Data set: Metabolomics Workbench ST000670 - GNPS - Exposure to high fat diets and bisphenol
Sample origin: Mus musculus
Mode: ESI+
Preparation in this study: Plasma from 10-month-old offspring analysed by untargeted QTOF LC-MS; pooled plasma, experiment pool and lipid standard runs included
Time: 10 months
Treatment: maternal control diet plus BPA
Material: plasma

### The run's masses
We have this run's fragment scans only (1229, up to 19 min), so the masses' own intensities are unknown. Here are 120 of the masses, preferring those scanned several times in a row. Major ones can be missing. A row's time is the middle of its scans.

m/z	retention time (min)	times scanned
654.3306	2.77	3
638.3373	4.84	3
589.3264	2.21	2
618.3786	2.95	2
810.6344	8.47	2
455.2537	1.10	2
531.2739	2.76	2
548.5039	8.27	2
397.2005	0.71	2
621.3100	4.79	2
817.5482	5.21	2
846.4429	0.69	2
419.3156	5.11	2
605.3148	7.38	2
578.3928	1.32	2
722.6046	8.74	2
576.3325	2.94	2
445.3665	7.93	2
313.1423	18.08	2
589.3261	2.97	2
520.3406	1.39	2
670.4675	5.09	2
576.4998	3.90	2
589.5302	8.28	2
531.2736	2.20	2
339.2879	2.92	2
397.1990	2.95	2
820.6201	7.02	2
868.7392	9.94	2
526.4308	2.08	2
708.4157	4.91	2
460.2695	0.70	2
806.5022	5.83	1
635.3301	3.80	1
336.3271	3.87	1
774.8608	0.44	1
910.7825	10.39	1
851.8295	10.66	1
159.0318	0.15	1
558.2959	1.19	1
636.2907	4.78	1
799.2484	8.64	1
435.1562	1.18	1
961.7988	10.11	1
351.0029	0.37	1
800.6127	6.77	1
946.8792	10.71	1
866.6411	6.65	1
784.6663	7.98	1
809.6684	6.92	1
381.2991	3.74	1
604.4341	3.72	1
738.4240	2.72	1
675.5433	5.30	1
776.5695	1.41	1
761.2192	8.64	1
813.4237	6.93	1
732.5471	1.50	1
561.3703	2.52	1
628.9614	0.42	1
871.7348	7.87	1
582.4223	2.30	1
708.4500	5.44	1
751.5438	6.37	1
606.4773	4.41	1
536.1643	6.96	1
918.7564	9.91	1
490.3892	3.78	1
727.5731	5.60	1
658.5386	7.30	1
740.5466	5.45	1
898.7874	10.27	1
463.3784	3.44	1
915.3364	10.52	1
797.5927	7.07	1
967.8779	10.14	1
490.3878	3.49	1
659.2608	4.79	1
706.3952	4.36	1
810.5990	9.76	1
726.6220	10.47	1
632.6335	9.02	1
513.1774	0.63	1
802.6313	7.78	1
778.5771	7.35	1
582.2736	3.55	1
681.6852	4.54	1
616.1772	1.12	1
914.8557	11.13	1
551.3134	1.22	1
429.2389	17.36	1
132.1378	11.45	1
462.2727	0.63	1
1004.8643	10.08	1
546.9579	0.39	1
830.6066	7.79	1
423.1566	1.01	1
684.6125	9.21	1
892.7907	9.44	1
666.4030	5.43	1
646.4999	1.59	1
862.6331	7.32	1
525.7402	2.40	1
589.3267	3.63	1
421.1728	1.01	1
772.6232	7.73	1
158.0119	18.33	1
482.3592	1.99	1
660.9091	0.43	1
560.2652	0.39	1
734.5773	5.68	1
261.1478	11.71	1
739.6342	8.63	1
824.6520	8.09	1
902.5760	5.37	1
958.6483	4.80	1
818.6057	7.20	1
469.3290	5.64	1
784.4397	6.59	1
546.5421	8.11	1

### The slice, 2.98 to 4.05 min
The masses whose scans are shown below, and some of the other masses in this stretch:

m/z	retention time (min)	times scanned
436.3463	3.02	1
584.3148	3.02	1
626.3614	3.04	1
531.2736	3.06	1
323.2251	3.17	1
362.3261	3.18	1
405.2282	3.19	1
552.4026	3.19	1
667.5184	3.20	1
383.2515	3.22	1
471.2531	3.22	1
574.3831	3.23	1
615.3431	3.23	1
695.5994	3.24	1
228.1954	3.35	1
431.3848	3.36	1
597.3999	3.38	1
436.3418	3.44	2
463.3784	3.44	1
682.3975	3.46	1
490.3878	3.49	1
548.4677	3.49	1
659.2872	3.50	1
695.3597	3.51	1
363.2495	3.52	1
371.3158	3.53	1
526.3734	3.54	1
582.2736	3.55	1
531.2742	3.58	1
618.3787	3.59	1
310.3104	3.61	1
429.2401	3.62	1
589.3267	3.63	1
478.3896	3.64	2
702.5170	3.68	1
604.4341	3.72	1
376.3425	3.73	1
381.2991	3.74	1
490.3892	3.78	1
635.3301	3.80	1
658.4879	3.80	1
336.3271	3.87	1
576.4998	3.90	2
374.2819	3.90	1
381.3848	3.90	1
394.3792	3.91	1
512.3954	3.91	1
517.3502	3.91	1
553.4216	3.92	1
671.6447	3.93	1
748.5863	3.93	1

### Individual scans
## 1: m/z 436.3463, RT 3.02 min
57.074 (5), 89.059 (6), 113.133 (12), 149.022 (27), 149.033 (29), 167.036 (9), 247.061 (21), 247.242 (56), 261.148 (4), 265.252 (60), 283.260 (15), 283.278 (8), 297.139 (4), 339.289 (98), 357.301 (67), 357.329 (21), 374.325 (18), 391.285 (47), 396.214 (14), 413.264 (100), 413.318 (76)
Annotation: By mass alone: 113.133 C8H17+, 89.059 C4H9O2+.

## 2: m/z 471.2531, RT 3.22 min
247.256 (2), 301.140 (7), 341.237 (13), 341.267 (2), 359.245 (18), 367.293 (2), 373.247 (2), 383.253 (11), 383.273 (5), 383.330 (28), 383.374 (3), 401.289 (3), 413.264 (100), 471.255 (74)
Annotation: Formula candidates: C23H39N2O6S+, score 0.16.

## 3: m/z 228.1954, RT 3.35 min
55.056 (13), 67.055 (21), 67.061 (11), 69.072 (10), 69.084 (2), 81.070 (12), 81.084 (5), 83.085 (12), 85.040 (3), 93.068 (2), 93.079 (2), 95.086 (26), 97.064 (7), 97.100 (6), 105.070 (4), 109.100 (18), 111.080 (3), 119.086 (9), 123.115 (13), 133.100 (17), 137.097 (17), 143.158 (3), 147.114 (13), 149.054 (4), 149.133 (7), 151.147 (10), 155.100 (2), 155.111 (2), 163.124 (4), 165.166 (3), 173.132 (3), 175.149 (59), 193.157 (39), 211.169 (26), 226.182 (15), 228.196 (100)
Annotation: Fragment formulas: 211.169 C13H23O2+, 175.149 C13H19+, 95.086 C7H11+. The ion is C13H26NO2+. Class: Fatty Acyls.

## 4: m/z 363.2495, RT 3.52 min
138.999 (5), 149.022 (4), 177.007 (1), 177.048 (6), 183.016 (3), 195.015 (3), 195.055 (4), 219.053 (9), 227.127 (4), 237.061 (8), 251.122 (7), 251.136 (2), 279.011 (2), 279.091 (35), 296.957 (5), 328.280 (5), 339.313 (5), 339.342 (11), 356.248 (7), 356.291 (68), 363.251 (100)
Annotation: The ion is C20H36NaO4+. This ion alone may not settle the call. Much of the strong signal is not assigned to this ion.

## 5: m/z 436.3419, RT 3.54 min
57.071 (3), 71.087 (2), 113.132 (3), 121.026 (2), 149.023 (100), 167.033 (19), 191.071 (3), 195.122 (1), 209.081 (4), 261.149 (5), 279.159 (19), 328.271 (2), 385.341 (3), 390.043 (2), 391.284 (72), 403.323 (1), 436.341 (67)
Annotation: Ion C26H46NO4+, likely [M+NH4]+ of C26H42O4; structure open.

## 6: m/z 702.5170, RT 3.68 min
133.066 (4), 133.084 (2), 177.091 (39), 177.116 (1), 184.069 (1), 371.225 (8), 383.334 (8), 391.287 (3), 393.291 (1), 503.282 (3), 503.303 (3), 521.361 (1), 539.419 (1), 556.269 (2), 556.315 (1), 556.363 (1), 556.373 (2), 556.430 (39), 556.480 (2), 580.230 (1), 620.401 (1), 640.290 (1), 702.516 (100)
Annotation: Soblidotin, CCC(C)C(C(CC(=O)N1CCCC1C(OC)C(C)C(=O)NCCc1ccccc1)OC)N(C)C(=O)C(NC(=O)C(C(C)C)N(C)C)C(C)C or a close isomer (C39H67N5O6, [M+H]+).
Chance of each structure for C39H67N5O6 [M+H]+: Soblidotin, CCC(C)C(C(CC(=O)N1CCCC1C(OC)C(C)C(=O)NCCc1ccccc1)OC)N(C)C(=O)C(NC(=O)C(C(C)C)N(C)C)C(C)C 0.14; other 0.86

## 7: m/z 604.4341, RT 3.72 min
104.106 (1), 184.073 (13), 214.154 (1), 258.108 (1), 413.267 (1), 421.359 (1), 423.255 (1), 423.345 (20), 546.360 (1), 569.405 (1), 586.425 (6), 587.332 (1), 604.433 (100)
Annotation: Fragments: 423.345 C26H47O4+, 184.073 C5H15NO4P+. LPC 24:2, C32H62NO7P, [M+H]+; lysophosphatidylcholine by its class-specific fragments.

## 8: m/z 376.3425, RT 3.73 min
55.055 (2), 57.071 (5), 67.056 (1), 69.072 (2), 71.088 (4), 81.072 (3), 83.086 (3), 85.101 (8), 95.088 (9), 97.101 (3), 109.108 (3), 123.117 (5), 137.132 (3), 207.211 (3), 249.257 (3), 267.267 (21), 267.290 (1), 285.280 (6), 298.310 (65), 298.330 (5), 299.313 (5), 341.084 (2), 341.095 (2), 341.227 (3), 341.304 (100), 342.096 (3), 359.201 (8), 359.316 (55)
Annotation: The ion is C21H46NO4+.

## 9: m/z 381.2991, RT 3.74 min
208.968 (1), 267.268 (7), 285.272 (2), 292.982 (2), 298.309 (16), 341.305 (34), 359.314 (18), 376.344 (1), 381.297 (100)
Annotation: A weak lead: MG 18:0, C21H42O4, [M+Na]+. This ion alone may not settle the call.

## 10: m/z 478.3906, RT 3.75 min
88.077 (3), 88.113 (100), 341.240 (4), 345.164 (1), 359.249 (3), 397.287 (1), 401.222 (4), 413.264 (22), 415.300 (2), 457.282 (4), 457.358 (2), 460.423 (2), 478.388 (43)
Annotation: Tentative composition C29H52NO4+. A better scan would help confirm this.

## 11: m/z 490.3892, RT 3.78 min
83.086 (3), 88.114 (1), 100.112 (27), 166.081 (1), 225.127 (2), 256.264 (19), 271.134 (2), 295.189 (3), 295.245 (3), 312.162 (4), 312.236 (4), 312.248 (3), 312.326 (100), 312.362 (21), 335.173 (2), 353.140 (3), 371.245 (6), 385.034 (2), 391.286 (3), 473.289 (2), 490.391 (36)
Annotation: The ion is C30H52NO4+. Class: Steroids and steroid derivatives.
Chance of each structure for C30H51NO4 [M+H]+: CC(CCC(=O)NC1CCCCC1)C1CCC2C3C(O)CC4CC(O)CCC4(C)C3CC(O)C12C 0.17; CC(CCC(=O)NC1CCCCC1)C1CCC2C3C(O)C(O)C4CC(O)CCC4(C)C3CCC12C (in silico) 0.03; other 0.80

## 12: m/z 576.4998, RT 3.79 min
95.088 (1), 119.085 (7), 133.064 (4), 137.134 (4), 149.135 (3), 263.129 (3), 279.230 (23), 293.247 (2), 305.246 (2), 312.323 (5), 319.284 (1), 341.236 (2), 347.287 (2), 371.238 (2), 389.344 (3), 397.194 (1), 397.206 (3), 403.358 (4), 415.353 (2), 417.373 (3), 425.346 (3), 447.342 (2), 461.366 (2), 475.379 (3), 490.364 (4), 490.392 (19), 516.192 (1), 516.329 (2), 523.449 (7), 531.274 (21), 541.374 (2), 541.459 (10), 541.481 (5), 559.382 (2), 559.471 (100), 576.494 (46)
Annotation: Neutral losses: NH3 to 559.471. Fragment formulas: 559.471 C36H63O4+, 541.459 C36H61O3+. Tentative composition C36H66NO4+.

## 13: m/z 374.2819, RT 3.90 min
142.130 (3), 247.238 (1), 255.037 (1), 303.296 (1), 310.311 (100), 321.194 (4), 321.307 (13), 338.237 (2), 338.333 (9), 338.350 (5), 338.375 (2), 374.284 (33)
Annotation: Formula candidates: C20H41NO3P+, score 0.12.

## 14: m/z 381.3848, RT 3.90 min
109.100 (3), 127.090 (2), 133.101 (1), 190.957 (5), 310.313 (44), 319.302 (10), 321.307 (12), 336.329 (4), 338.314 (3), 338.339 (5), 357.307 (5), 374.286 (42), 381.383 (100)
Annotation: The ion is C24H49N2O+. A better scan would help confirm this.

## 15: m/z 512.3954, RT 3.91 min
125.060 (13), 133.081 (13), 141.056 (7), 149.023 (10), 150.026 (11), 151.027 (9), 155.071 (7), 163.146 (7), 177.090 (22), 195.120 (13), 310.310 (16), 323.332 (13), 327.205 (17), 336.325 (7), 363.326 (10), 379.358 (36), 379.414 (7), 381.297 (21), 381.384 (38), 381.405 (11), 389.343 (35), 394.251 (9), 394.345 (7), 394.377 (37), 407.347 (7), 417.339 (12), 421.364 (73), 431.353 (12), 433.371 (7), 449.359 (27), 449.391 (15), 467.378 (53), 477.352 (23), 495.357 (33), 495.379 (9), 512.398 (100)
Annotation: The ion is C29H54NO6+. A better scan would help confirm this.

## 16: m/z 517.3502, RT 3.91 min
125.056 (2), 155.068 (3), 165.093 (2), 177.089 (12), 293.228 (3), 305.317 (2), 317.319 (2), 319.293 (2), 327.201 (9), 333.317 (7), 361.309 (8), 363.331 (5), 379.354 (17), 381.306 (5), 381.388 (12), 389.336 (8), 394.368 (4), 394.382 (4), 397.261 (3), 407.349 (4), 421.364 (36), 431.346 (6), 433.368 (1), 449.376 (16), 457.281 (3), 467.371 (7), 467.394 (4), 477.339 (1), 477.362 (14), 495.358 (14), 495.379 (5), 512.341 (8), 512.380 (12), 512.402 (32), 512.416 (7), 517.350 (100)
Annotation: Tentative composition C29H50NaO6+. This ion alone may not settle the call.

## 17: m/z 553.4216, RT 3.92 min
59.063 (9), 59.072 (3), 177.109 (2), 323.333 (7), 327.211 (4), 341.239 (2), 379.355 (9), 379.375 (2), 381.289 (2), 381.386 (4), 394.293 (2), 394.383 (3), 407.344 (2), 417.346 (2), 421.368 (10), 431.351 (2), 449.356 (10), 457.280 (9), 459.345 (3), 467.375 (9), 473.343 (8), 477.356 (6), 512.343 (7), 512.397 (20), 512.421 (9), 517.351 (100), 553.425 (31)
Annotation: Tentative composition C31H57N2O6+. This ion alone may not settle the call. Much of the strong signal is not assigned to this ion.

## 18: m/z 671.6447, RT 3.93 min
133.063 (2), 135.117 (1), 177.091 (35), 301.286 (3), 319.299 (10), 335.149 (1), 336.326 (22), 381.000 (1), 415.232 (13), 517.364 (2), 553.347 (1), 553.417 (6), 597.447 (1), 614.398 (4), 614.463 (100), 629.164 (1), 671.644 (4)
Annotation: Tentative composition C44H83N2O2+. This ion alone may not settle the call. Much of the strong signal is not assigned to this ion.

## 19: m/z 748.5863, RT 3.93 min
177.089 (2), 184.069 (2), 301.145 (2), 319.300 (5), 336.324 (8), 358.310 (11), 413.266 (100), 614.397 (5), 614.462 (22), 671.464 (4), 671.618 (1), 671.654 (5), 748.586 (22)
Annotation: Formula candidates: C41H83NO8P+, score 0.84. Top candidate: [M+H]+ of C41H82NO8P.

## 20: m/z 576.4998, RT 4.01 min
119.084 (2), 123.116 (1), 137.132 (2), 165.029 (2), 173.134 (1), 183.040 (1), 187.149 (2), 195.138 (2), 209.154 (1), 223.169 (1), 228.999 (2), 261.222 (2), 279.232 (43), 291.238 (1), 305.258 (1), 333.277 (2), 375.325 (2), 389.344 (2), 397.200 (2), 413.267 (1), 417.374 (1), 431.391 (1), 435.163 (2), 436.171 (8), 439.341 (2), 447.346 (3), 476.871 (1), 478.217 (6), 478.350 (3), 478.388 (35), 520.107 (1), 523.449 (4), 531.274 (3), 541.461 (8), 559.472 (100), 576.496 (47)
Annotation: The ion is C36H66NO4+. Class: Fatty Acyls.

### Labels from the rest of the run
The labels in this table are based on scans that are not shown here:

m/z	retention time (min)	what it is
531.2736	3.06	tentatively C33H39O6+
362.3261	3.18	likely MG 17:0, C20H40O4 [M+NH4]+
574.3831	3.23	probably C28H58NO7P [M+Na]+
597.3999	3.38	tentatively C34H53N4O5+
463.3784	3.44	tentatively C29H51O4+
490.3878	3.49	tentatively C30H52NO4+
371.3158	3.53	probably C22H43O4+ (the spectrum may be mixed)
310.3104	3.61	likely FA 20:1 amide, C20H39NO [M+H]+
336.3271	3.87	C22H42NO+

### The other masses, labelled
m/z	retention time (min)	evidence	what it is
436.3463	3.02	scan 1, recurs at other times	no label (perhaps background, or a peak's tail)
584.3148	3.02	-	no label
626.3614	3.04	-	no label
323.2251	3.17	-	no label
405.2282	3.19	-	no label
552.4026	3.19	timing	probably [M+H]+ of the molecule that gives 574.3831 (C28H58NO7P)
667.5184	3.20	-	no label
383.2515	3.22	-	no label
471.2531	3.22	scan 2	no label
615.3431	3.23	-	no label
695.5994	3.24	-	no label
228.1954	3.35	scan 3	C13H26NO2+
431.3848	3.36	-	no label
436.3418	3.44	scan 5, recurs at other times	probably C26H42O4 [M+NH4]+ (perhaps background, or a peak's tail)
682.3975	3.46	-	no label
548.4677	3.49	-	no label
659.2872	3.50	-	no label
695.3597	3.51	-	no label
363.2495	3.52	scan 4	probably C20H36NaO4+ (the spectrum may be mixed)
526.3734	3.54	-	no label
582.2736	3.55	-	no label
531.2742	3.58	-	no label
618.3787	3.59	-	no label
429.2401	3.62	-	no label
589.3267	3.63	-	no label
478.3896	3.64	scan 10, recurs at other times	tentatively C29H52NO4+ (perhaps background, or a peak's tail)
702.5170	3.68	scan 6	Soblidotin or an isomer, C39H67N5O6 [M+H]+
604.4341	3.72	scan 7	LPC 24:2, C32H62NO7P [M+H]+
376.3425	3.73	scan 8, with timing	probably [M+NH4]+ of the molecule that gives 381.2991 (tentatively MG 18:0)
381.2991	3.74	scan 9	tentatively MG 18:0, C21H42O4 [M+Na]+
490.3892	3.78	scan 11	C30H52NO4+
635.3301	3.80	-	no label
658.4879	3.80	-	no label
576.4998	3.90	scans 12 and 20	tentatively C36H66NO4+
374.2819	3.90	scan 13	no label
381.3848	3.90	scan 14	probably C24H49N2O+
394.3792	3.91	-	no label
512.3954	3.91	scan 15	probably C29H54NO6+
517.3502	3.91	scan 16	tentatively C29H50NaO6+
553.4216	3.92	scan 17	tentatively C31H57N2O6+ (the spectrum may be mixed)
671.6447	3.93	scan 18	tentatively C44H83N2O2+ (the spectrum may be mixed)
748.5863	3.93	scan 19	no label

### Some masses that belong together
- At 3.23 min, 2 masses probably come from one molecule, C28H58NO7P: 574.3831 [M+Na]+ and 552.4026 [M+H]+.
- At 3.74 min, 2 masses probably come from one molecule, tentatively MG 18:0 (C21H42O4): 381.2991 [M+Na]+ and 376.3425 [M+NH4]+.